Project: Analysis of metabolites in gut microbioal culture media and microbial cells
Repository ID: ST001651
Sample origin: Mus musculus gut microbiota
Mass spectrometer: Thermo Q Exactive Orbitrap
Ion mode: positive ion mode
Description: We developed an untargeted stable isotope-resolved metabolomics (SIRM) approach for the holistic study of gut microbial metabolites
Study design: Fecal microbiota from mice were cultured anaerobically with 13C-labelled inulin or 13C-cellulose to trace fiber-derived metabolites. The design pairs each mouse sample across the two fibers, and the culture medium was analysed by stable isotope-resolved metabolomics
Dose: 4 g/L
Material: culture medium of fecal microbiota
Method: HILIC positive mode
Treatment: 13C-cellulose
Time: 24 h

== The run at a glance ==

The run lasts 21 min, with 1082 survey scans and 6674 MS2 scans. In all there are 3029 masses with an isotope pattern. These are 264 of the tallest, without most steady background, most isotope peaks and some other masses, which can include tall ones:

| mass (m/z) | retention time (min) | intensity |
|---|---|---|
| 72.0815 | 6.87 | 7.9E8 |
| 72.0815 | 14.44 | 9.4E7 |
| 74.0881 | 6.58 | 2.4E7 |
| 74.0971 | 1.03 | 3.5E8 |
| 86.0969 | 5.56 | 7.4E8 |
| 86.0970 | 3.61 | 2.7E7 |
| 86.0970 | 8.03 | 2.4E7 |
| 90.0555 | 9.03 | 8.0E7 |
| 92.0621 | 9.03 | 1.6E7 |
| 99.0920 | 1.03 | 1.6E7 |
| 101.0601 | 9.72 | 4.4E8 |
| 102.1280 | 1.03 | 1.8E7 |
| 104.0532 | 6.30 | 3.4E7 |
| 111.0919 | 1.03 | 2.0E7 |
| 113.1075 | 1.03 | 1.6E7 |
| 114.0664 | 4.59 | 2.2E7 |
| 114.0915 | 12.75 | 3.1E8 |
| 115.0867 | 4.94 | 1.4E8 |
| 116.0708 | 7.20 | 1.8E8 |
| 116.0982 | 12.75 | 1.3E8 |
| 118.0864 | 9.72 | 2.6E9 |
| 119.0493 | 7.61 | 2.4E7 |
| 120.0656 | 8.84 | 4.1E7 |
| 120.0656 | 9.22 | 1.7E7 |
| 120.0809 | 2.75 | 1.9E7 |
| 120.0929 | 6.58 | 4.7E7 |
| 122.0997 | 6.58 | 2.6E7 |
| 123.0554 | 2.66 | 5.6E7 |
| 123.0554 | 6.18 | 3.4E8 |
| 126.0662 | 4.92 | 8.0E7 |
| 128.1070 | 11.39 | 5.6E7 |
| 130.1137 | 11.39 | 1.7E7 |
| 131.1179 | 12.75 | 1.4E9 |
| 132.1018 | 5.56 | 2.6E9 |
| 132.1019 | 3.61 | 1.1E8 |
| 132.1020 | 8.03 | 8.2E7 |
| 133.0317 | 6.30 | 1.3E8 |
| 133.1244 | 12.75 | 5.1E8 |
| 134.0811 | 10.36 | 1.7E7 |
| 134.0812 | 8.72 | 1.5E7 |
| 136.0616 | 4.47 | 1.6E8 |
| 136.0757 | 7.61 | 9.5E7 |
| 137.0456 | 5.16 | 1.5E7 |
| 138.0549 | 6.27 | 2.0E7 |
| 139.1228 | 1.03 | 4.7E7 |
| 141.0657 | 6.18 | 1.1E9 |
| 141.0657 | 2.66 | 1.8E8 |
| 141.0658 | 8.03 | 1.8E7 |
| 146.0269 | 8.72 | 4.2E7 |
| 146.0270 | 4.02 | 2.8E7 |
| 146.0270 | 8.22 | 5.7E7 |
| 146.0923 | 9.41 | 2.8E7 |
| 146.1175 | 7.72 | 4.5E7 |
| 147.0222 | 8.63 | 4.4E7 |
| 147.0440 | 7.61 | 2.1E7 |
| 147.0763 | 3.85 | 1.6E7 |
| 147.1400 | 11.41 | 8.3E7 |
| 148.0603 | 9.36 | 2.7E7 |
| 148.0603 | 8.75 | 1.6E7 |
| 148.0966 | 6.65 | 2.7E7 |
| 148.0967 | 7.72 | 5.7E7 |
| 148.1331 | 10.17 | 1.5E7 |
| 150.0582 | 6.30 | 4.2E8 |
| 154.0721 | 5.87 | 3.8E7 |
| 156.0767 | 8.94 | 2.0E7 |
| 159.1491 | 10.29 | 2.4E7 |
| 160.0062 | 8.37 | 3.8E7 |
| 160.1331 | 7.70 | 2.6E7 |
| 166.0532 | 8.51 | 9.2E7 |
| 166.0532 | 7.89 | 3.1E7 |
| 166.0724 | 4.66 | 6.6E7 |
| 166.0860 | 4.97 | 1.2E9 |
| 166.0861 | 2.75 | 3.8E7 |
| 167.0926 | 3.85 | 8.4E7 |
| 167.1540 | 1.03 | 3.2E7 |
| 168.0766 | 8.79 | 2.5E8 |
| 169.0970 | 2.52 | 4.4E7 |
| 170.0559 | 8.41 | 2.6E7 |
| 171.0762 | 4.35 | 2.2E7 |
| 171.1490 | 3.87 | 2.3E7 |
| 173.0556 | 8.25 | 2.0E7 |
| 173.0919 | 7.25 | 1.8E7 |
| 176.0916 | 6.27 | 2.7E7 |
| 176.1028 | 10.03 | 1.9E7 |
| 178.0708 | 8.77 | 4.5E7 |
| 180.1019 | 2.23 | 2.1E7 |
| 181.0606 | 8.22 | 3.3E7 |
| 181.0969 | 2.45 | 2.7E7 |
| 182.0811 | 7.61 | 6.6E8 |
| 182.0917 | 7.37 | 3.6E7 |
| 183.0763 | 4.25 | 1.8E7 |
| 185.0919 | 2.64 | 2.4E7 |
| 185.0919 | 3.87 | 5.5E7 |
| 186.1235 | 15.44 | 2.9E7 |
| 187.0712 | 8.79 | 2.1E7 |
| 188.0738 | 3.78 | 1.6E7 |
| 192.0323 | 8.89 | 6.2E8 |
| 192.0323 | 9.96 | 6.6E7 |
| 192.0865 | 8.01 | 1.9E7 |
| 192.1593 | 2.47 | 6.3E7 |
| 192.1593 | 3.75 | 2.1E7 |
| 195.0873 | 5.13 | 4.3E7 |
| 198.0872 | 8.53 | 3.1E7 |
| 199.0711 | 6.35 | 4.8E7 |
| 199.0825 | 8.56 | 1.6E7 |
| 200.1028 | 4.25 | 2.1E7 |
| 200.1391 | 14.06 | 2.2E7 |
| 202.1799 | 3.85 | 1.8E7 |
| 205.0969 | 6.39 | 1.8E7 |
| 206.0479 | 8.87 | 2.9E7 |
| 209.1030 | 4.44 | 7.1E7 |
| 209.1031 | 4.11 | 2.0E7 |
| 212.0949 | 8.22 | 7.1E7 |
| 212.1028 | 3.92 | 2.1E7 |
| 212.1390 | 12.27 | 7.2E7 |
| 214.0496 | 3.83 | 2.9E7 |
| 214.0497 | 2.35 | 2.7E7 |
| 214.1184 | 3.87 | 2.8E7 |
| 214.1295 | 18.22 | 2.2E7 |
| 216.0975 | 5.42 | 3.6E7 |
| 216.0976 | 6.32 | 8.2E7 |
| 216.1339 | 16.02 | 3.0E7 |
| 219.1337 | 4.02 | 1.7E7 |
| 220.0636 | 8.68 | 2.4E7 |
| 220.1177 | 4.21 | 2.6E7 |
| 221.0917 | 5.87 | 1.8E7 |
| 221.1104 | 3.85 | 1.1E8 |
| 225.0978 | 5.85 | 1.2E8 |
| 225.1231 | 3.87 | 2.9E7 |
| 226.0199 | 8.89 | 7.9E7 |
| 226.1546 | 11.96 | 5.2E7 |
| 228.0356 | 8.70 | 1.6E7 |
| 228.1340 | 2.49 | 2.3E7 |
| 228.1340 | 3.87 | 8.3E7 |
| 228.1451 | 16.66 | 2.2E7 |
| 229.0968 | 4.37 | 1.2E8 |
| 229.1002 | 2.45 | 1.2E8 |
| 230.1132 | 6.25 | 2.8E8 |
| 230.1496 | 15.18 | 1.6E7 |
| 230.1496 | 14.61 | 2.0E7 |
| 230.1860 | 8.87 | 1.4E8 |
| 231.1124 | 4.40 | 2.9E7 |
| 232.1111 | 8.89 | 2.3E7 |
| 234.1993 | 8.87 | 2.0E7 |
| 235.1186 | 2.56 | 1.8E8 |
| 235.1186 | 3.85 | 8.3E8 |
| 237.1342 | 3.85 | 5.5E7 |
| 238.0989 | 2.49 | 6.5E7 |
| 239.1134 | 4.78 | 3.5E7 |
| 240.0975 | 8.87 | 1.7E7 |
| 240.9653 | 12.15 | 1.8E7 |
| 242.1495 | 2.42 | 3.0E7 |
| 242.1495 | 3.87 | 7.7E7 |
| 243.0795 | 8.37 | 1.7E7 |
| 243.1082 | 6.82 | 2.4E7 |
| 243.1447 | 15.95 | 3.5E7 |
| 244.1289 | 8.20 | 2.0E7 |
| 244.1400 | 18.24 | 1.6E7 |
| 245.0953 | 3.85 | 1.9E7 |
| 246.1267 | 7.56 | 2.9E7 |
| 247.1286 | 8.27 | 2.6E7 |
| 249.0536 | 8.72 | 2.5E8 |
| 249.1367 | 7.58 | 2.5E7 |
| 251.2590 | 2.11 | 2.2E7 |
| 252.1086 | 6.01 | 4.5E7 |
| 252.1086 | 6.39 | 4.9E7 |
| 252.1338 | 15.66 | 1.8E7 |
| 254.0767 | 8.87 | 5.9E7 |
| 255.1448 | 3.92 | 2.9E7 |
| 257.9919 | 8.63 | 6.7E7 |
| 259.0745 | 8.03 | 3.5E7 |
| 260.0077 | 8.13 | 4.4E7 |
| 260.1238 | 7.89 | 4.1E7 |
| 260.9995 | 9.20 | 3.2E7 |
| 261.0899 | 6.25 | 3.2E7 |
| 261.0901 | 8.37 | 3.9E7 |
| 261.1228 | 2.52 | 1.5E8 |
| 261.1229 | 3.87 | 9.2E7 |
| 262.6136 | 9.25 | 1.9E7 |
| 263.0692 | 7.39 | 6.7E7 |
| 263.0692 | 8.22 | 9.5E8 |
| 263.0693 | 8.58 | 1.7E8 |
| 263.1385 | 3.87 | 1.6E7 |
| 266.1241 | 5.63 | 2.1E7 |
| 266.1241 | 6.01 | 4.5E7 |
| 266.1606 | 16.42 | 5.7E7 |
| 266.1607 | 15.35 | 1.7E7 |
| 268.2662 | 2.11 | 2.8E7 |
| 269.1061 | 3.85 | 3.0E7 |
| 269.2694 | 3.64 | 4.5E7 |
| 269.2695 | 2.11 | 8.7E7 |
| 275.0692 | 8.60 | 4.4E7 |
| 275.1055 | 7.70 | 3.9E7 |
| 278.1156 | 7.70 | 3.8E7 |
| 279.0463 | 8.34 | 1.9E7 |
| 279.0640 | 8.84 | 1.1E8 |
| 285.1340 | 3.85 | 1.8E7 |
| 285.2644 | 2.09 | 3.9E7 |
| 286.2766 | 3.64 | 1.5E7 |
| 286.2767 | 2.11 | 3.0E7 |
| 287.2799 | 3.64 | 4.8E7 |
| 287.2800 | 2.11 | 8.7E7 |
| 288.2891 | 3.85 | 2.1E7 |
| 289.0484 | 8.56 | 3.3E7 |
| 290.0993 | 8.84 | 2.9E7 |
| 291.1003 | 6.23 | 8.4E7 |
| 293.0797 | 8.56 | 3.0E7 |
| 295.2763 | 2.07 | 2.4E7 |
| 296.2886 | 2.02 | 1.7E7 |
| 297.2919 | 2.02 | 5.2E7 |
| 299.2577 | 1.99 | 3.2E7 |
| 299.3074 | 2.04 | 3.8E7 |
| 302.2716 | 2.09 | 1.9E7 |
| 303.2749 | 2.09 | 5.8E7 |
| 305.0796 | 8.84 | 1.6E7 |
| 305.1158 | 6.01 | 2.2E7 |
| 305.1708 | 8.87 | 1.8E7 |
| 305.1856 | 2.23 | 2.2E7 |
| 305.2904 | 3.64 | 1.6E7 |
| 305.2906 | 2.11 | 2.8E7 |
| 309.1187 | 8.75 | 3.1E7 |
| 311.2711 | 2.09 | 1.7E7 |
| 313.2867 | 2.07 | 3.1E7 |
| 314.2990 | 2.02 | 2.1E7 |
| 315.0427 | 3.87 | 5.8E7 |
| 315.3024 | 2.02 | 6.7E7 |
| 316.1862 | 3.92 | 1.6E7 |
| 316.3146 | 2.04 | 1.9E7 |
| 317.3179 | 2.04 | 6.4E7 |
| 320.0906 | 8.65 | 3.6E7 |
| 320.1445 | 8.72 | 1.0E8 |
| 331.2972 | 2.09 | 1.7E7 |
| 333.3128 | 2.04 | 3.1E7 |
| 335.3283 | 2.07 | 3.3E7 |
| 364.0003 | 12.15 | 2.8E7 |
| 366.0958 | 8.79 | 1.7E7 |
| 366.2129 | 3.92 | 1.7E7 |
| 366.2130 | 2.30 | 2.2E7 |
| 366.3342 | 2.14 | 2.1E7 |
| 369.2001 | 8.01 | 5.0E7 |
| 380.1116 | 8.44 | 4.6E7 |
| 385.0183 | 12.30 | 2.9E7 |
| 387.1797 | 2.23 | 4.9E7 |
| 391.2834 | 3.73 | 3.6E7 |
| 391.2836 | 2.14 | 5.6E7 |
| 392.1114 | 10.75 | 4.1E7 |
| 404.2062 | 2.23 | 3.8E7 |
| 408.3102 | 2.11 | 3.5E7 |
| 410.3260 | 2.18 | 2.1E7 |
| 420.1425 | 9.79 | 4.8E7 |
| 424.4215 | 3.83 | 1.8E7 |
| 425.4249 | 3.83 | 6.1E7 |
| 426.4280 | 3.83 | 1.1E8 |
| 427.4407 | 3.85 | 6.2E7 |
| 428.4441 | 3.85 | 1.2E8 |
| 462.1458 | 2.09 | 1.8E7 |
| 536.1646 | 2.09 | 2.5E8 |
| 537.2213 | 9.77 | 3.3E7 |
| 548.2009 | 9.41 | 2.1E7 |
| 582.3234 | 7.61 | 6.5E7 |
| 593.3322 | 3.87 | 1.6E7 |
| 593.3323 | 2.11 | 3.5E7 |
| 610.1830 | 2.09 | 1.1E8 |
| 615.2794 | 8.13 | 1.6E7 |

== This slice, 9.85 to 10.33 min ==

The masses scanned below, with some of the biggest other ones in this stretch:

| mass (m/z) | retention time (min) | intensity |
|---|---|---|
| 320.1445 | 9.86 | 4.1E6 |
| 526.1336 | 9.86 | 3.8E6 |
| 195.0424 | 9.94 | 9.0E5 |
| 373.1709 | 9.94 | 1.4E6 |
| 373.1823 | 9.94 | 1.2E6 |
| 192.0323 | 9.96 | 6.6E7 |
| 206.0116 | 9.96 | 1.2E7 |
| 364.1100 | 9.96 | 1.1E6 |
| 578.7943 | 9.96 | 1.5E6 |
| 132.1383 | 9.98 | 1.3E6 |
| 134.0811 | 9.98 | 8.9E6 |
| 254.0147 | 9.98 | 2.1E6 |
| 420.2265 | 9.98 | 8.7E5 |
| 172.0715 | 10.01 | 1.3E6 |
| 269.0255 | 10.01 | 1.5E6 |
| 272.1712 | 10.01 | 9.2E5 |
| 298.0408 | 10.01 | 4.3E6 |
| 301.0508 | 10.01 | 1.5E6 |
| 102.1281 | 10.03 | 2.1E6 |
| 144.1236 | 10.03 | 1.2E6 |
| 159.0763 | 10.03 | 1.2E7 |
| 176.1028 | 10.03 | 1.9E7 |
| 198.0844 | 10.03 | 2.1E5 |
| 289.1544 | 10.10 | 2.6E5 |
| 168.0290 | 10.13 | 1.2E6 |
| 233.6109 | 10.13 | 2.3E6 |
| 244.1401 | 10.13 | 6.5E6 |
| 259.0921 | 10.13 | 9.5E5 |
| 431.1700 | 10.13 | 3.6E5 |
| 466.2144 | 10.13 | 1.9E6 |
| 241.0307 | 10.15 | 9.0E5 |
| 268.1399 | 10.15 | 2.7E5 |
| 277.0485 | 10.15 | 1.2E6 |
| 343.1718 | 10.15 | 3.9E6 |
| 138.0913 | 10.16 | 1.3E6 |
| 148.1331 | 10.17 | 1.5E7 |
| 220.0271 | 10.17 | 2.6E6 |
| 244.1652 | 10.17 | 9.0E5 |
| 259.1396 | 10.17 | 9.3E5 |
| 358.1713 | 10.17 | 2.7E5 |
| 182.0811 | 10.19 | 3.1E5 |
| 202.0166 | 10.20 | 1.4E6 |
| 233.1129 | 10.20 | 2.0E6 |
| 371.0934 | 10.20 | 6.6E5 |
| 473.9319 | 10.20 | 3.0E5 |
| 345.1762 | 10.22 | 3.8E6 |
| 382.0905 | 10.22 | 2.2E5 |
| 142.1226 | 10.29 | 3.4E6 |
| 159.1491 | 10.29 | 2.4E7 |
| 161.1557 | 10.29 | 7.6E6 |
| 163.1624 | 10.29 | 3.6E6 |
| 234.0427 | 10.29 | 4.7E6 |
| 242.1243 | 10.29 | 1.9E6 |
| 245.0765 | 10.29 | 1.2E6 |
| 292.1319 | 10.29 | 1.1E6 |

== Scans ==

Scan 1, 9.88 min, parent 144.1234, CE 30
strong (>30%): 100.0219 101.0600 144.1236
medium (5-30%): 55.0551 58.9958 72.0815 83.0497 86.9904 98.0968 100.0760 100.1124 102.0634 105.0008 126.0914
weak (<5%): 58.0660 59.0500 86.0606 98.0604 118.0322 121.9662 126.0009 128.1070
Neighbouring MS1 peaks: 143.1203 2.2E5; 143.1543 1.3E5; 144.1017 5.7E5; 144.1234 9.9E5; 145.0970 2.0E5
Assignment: No annotation.

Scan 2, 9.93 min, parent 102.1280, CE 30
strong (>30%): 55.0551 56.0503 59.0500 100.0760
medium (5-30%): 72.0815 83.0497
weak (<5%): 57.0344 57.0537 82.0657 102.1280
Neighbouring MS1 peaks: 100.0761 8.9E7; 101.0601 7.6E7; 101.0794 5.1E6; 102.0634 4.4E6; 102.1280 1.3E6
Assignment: Best ion formula, uncertain: C6H16N+. This spectrum alone may not be enough to confirm it. The spectrum may be mixed.

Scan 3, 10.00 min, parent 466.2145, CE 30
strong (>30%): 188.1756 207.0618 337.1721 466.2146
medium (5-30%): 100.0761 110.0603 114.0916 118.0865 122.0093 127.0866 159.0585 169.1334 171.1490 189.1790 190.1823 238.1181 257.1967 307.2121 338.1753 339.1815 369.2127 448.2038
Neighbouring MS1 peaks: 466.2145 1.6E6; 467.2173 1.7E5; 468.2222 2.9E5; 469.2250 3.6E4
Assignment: Mass differences fit H2O to 448.2038, C5H7NO3 to 337.1721. Low-mass fragments fit 118.0865 C5H12NO2+, 100.0761 C5H10NO+.

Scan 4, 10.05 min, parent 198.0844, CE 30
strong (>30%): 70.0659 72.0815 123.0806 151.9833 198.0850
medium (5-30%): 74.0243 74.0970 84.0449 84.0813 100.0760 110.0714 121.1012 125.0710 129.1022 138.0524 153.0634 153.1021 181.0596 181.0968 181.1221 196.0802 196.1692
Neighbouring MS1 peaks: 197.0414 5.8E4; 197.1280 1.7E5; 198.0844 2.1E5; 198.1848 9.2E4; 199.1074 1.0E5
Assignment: The ion is C6H13N3NaO3+. This ion alone may not settle the call. Estimated probability 0.93.
Peak formulas, by exact mass:
70.0659 C4H8N+ (loss of C2H5N2NaO3)
72.0815 C4H10N+ (loss of C2H3N2NaO3)
74.0243 C2H4NO2+ (loss of C4H9N2NaO)
74.0970 C4H12N+ (loss of C2HN2NaO3)
84.0449 C4H6NO+ (loss of C2H7N2NaO2)
84.0813 C5H10N+ (loss of CH3N2NaO3)
100.0760 C5H10NO+ (loss of CH3N2NaO2)
110.0714 C5H8N3+
125.0710 C6H9N2O+
129.1022 C6H13N2O+ (loss of NNaO2)
138.0524 C5H9NNaO2+ (loss of CH4N2O)
153.0634 C5H10N2NaO2+ (loss of CH3NO)
181.0596 C6H10N2NaO3+ (loss of NH3)
198.0850 C6H13N3NaO3+ precursor

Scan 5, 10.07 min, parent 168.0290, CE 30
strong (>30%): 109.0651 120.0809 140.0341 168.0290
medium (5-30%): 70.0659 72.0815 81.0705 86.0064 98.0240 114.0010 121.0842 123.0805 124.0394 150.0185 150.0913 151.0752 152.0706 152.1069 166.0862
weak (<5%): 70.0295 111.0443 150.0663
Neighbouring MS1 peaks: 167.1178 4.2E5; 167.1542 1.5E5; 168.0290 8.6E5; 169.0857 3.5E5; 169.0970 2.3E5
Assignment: C7H6NO4+; most likely C7H5NO4 as [M+H]+. No structure assigned.

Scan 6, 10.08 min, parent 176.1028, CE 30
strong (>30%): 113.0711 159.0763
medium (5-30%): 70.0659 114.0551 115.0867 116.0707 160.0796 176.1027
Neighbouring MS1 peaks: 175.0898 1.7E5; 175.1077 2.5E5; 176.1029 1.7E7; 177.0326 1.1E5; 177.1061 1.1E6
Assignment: Appears at about the same time as scan 4, and the two masses fit one molecule, C6H13N3O3, as [M+Na]+ there and [M+H]+ here. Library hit: Citrulline; C6H13N3O3; [M+H]+; NC(=O)NCCCC(N)C(=O)O.
Peak formulas, by exact mass:
70.0659 C4H8N+ (loss of C2H6N2O3)
113.0711 C5H9N2O+ (loss of CH5NO2)
114.0551 C5H8NO2+ (loss of CH6N2O)
115.0867 C5H11N2O+ (loss of CH3NO2)
116.0707 C5H10NO2+ (loss of CH4N2O)
159.0763 C6H11N2O3+ (loss of NH3)
176.1027 C6H14N3O3+ precursor

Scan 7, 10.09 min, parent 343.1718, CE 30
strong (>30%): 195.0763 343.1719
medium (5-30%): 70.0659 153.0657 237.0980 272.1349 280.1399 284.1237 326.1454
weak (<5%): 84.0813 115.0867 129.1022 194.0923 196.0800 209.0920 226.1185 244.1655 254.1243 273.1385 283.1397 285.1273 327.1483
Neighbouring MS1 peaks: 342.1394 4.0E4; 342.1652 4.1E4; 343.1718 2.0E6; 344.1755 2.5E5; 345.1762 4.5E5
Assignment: Best ion formula, uncertain: C13H23N6O5+. Estimated probability 0.59.
Peak formulas, by exact mass:
70.0659 C4H8N+
84.0813 C5H10N+
115.0867 C5H11N2O+
129.1022 C6H13N2O+
153.0657 C7H9N2O2+ (loss of C6H14N4O3)
194.0923 C9H12N3O2+ (loss of C4H11N3O3)
195.0763 C9H11N2O3+ (loss of C4H12N4O2)
209.0920 C10H13N2O3+ (loss of C3H10N4O2)
226.1185 C10H16N3O3+ (loss of C3H7N3O2)
237.0980 C10H13N4O3+ (loss of C3H10N2O2)
244.1655 C11H22N3O3+ (loss of C2HN3O2)
254.1243 C10H16N5O3+ (loss of C3H7NO2)
272.1349 C10H18N5O4+ (loss of C3H5NO)
280.1399 C12H18N5O3+ (loss of CH5NO2)
283.1397 C12H19N4O4+ (loss of CH4N2O)
284.1237 C12H18N3O5+ (loss of CH5N3)
326.1454 C13H20N5O5+ (loss of NH3)
343.1719 C13H23N6O5+ precursor

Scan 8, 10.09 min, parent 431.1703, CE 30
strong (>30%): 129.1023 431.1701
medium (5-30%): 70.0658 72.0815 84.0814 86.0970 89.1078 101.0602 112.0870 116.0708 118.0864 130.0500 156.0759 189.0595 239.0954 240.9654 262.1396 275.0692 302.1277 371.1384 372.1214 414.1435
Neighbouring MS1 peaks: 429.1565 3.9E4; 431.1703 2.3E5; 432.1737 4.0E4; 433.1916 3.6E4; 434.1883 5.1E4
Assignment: Mass differences fit NH3 to 414.1435, C5H7NO3 to 302.1277. Low-mass fragments fit 130.0500 C5H8NO3+, 118.0864 C5H12NO2+, 116.0708 C5H10NO2+, 101.0602 C5H9O2+, 89.1078 C4H13N2+, 86.0970 C5H12N+, 84.0814 C5H10N+, 72.0815 C4H10N+, 70.0658 C4H8N+. Often a marker: 86.0970 (leucine or isoleucine immonium), 84.0814 (lysine or pipecolate immonium), 70.0658 (proline immonium); isomers are possible. Candidate ion formulas, none certain: C16H27N6O6S+ 0.13.

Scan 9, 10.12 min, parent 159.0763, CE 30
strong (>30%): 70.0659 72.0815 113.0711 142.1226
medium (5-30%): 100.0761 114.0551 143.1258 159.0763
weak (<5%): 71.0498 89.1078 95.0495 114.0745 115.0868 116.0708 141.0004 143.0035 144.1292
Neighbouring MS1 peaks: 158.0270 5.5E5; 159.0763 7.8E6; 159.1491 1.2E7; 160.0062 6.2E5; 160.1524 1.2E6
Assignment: Elutes with scan 6, and the two masses fit one molecule, C6H13N3O3, as [M+H]+ there and [M+H-NH3]+ here. The ion is then C6H11N2O3+.
Peak formulas, by exact mass:
70.0659 C4H8N+ (loss of C2H3NO3)
72.0815 C4H10N+ (loss of C2HNO3)
100.0761 C5H10NO+ (loss of CHNO2)
113.0711 C5H9N2O+ (loss of CH2O2)
114.0551 C5H8NO2+ (loss of CH3NO)
115.0868 C5H11N2O+ (loss of CO2)
159.0763 C6H11N2O3+ precursor

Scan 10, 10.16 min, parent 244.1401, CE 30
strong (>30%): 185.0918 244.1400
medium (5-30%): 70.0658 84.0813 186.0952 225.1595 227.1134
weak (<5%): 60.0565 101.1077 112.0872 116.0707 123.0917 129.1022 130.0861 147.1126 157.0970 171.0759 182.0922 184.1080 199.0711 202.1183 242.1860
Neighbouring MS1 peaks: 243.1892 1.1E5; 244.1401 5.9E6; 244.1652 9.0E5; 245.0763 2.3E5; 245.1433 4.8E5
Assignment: Best ion formula, uncertain: C9H18N5O3+. This spectrum alone may not be enough to confirm it. Estimated probability 0.78.
Peak formulas, by exact mass:
70.0658 C4H8N+ (loss of C5H10N4O3)
84.0813 C5H10N+ (loss of C4H8N4O3)
101.1077 C5H13N2+ (loss of C4H5N3O3)
112.0872 C5H10N3+ (loss of C4H8N2O3)
123.0917 C7H11N2+ (loss of C2H7N3O3)
129.1022 C6H13N2O+ (loss of C3H5N3O2)
147.1126 C6H15N2O2+ (loss of C3H3N3O)
157.0970 C7H13N2O2+ (loss of C2H5N3O)
185.0918 C8H13N2O3+ (loss of CH5N3)
227.1134 C9H15N4O3+ (loss of NH3)
244.1400 C9H18N5O3+ precursor

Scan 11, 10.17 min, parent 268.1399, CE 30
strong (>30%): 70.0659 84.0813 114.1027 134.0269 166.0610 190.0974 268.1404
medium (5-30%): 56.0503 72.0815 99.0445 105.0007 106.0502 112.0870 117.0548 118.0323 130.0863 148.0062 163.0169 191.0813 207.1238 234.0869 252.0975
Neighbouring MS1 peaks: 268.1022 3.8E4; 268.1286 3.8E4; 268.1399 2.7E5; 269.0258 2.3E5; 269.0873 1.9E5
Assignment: Low-mass fragments fit 117.0548 C5H9O3+, 106.0502 C3H8NO3+, 84.0813 C5H10N+, 72.0815 C4H10N+, 70.0659 C4H8N+, 56.0503 C3H6N+. Often a marker: 84.0813 (lysine or pipecolate immonium), 70.0659 (proline immonium); isomers are possible.

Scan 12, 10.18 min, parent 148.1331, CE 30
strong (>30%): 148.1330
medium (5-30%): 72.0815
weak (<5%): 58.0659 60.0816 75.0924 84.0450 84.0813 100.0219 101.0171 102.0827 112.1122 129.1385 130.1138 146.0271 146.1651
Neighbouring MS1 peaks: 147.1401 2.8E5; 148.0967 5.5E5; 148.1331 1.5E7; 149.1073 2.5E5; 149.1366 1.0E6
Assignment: C7H18NO2+; most likely C7H17NO2 as [M+H]+. No structure assigned.

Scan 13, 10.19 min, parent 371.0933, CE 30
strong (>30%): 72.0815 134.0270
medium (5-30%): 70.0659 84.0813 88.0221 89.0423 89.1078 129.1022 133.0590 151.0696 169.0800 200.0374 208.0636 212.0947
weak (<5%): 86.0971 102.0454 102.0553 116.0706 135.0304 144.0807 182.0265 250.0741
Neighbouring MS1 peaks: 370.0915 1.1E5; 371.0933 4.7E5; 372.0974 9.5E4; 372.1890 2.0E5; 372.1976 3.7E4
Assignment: Low-mass fragments fit 89.1078 C4H13N2+, 84.0813 C5H10N+, 72.0815 C4H10N+, 70.0659 C4H8N+.

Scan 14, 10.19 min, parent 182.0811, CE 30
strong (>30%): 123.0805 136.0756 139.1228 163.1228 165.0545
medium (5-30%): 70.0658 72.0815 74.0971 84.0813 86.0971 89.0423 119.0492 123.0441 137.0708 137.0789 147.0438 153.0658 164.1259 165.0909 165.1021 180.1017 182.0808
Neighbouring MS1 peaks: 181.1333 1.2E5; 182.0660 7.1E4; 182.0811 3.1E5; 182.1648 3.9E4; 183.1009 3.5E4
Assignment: [M+H]+ of C9H11NO3; a weak lead is Tyrosine, NC(Cc1ccc(O)cc1)C(=O)O or something close to it. Estimated probability 0.62.
Candidates for C9H11NO3 [M+H]+, with the chance of each:
0.25 Tyrosine, NC(Cc1ccc(O)cc1)C(=O)O
0.75 none of these
Peak formulas, by exact mass:
70.0658 C4H8N+ (loss of C5H4O3)
84.0813 C5H10N+ (loss of C4H2O3)
119.0492 C8H7O+ (loss of CH5NO2)
123.0441 C7H7O2+ (loss of C2H5NO)
123.0805 C8H11O+ (loss of CHNO2)
136.0756 C8H10NO+ (loss of CH2O2)
147.0438 C9H7O2+ (loss of H2O + NH3)
165.0545 C9H9O3+ (loss of NH3)
182.0808 C9H12NO3+ precursor

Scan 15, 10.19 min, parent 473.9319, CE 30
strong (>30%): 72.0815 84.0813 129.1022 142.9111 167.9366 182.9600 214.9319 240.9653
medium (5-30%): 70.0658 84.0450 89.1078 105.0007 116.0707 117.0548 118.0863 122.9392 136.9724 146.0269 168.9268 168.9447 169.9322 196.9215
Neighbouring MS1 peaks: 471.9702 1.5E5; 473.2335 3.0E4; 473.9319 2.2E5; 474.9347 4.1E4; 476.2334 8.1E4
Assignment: Low-mass fragments fit 118.0863 C5H12NO2+, 117.0548 C5H9O3+, 116.0707 C5H10NO2+, 89.1078 C4H13N2+, 84.0813 C5H10N+, 84.0450 C4H6NO+, 72.0815 C4H10N+, 70.0658 C4H8N+. Often a marker: 84.0813 (lysine or pipecolate immonium), 84.0450 (glutamate or glutamine fragment), 70.0658 (proline immonium); isomers are possible.

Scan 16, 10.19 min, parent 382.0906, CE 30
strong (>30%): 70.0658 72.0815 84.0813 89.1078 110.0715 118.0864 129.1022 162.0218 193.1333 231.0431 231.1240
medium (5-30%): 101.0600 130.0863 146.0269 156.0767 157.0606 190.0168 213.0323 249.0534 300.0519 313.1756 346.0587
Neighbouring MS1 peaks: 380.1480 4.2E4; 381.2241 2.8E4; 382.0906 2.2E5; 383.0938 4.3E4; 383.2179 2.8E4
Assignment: Low-mass fragments fit 157.0606 C6H9N2O3+, 156.0767 C6H10N3O2+, 118.0864 C5H12NO2+, 89.1078 C4H13N2+, 84.0813 C5H10N+, 72.0815 C4H10N+, 70.0658 C4H8N+. Often a marker: 84.0813 (lysine or pipecolate immonium), 70.0658 (proline immonium); isomers are possible. Candidate ion formulas, none certain: C14H17N5O6P+ 0.24; C12H20N3O9S+ 0.10.

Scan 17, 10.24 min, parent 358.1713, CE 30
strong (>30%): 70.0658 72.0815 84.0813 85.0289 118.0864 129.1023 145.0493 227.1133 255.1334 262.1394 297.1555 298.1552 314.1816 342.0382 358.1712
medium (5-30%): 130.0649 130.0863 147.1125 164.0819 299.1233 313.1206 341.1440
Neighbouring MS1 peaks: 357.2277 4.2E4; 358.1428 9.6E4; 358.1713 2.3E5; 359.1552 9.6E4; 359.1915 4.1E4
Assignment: Mass differences fit CO2 to 314.1816. Low-mass fragments fit 147.1125 C6H15N2O2+, 130.0649 C9H8N+, 118.0864 C5H12NO2+, 85.0289 C4H5O2+, 84.0813 C5H10N+, 72.0815 C4H10N+, 70.0658 C4H8N+. Often a marker: 130.0649 (indole methylene), 84.0813 (lysine or pipecolate immonium), 70.0658 (proline immonium); isomers are possible. Candidate ion formulas, none certain: C14H24N5O6+ 0.40.

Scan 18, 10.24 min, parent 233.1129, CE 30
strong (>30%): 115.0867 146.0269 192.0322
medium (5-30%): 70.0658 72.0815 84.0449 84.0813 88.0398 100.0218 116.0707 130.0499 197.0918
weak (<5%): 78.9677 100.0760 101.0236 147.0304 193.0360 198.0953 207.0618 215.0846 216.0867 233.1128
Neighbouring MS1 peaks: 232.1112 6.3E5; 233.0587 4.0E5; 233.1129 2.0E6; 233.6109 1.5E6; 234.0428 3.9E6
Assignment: Best ion formula, uncertain: C9H17N2O5+. Some main peaks are unassigned, so the spectrum may be mixed. The spectrum may be mixed.

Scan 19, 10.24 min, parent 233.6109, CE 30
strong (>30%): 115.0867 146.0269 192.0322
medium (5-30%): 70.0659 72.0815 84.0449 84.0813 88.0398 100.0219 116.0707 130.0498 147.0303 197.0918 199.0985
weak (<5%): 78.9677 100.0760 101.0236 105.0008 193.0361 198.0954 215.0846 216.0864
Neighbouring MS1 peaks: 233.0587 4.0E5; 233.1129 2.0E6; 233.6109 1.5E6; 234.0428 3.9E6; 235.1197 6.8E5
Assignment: Unknown. The spectrum may be mixed.

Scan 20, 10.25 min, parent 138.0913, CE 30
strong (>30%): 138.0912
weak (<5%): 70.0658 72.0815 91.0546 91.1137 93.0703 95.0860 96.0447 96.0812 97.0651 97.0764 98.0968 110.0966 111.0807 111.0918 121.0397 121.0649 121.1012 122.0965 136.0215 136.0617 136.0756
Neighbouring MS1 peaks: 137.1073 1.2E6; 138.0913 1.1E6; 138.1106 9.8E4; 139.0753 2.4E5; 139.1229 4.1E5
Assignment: The ion is C8H12NO+. Estimated probability 0.99.
Peak formulas, by exact mass:
70.0658 C4H8N+ (loss of C4H4O)
72.0815 C4H10N+ (loss of C4H2O)
91.0546 C7H7+ (loss of CH5NO)
93.0703 C7H9+ (loss of CH3NO)
95.0860 C7H11+ (loss of HNCO)
96.0447 C5H6NO+ (loss of C3H6)
96.0812 C6H10N+ (loss of C2H2O)
97.0651 C6H9O+ (loss of C2H3N)
110.0966 C7H12N+ (loss of CO)
111.0807 C7H11O+ (loss of HCN)
121.0649 C8H9O+ (loss of NH3)
138.0912 C8H12NO+ precursor

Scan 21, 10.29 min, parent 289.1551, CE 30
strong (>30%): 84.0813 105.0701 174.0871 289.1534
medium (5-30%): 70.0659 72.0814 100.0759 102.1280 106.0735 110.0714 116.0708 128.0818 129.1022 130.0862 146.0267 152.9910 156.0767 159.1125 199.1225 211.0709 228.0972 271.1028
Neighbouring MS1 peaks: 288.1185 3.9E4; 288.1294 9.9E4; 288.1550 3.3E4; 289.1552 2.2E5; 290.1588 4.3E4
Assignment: Best ion formula, uncertain: C16H21N2O3+. This scan alone may not settle the call. Estimated probability 0.88.
Peak formulas, by exact mass:
70.0659 C4H8N+
72.0814 C4H10N+
84.0813 C5H10N+
100.0759 C5H10NO+ (loss of C11H11NO2)
102.1280 C6H16N+ (loss of C10H5NO3)
105.0701 C8H9+ (loss of C8H12N2O3)
116.0708 C5H10NO2+ (loss of C11H11NO)
129.1022 C6H13N2O+ (loss of C10H8O2)
130.0862 C6H12NO2+ (loss of C10H9NO)
159.1125 C7H15N2O2+ (loss of C9H6O)
199.1225 C13H15N2+ (loss of C3H6O3)
289.1534 C16H21N2O3+ precursor

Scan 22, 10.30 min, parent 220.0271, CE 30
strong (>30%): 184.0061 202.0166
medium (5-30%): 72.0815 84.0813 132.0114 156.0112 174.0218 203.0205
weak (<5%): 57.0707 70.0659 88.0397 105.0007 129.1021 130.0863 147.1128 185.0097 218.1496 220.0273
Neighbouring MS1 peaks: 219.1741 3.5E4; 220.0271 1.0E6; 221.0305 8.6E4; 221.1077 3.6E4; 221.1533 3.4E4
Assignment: C7H10NO5S+; most likely C7H9NO5S as [M+H]+. No structure assigned. Estimated probability 0.70.
Candidates for C7H9NO5S [M+H]+, with the chance of each:
0.09 O=C(O)CC1SCC(C(=O)O)NC1=O (in silico)
0.04 O=C(O)C=CC(=O)NC(CS)C(=O)O (in silico)
0.87 none of these
Peak formulas, by exact mass:
57.0707 C4H9+ (loss of C3HNO5S)
70.0659 C4H8N+ (loss of C3H2O5S)
72.0815 C4H10N+ (loss of C3O5S)
84.0813 C5H10N+ (loss of C2O5S)
132.0114 C4H6NO2S+ (loss of C3H4O3)
156.0112 C6H6NO2S+ (loss of CH2O2 + H2O)
174.0218 C6H8NO3S+ (loss of CH2O2)
184.0061 C7H6NO3S+ (loss of 2 H2O)
202.0166 C7H8NO4S+ (loss of H2O)
220.0273 C7H10NO5S+ precursor

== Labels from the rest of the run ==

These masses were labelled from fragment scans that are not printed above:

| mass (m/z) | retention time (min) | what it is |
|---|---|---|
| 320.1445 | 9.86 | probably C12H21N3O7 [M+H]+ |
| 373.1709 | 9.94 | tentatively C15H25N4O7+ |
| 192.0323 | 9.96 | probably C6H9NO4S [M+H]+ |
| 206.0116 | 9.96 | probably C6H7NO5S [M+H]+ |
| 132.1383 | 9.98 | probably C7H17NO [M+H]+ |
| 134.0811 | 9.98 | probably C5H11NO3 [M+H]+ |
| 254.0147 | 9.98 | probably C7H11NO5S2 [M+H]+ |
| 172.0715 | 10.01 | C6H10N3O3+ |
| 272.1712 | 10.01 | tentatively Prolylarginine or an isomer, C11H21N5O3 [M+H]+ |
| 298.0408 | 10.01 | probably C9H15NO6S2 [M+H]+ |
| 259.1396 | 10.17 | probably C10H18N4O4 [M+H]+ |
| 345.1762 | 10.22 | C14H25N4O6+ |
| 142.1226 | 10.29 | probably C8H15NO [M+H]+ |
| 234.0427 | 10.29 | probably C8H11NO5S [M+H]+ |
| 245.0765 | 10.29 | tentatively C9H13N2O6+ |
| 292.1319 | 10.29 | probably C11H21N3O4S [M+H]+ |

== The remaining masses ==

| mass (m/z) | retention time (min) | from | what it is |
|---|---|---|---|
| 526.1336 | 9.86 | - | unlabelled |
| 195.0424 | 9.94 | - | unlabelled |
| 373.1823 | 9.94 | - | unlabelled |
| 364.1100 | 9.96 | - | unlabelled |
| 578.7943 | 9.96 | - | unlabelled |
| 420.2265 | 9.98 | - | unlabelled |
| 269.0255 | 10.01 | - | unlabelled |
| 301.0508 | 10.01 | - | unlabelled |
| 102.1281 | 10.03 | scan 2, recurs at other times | tentatively C6H16N+ (the spectrum may be mixed) (perhaps background, or a peak's tail) |
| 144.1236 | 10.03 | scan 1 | unlabelled |
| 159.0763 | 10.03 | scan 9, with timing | probably [M+H-NH3]+ of the molecule that gives 176.1028 (putatively Citrulline) |
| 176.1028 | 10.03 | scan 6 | putatively Citrulline, C6H13N3O3 [M+H]+ |
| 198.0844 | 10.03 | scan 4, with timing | probably [M+Na]+ of the molecule that gives 176.1028 (putatively Citrulline) |
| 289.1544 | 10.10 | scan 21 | tentatively C16H21N2O3+ |
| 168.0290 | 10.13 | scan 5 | probably C7H5NO4 [M+H]+ |
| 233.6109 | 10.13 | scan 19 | unlabelled |
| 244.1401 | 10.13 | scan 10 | tentatively C9H18N5O3+ |
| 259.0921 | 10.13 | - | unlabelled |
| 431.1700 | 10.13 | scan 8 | unlabelled |
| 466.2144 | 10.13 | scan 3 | unlabelled |
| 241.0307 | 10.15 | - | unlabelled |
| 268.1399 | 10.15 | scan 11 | unlabelled |
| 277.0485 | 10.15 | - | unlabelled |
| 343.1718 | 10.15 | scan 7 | tentatively C13H23N6O5+ |
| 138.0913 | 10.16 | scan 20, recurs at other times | C8H12NO+ (perhaps background, or a peak's tail) |
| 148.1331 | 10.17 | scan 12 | probably C7H17NO2 [M+H]+ |
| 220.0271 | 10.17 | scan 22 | probably C7H9NO5S [M+H]+ |
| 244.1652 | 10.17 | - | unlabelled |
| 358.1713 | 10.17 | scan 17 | unlabelled |
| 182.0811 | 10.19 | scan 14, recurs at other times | tentatively Tyrosine or an isomer, C9H11NO3 [M+H]+ (perhaps background, or a peak's tail) |
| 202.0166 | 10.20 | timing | probably [M+H-H2O]+ of the molecule that gives 220.0271 (C7H9NO5S) |
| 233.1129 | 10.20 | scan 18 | tentatively C9H17N2O5+ (the spectrum may be mixed) |
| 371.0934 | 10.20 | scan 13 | unlabelled |
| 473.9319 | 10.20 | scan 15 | unlabelled |
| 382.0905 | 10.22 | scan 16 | unlabelled |
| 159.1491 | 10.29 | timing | probably [M+NH4]+ of the molecule that gives 142.1226 (C8H15NO) |
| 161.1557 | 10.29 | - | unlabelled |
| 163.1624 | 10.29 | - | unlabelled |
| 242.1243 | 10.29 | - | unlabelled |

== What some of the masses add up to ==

- At 10.03 min, 3 masses probably come from one molecule, putatively Citrulline (C6H13N3O3): 176.1028 [M+H]+, 198.0844 [M+Na]+ and 159.0763 [M+H-NH3]+.
- At 10.17 min, 2 masses probably come from one molecule, C7H9NO5S: 220.0271 [M+H]+ and 202.0166 [M+H-H2O]+.
- At 10.29 min, 2 masses probably come from one molecule, C8H15NO: 142.1226 [M+H]+ and 159.1491 [M+NH4]+.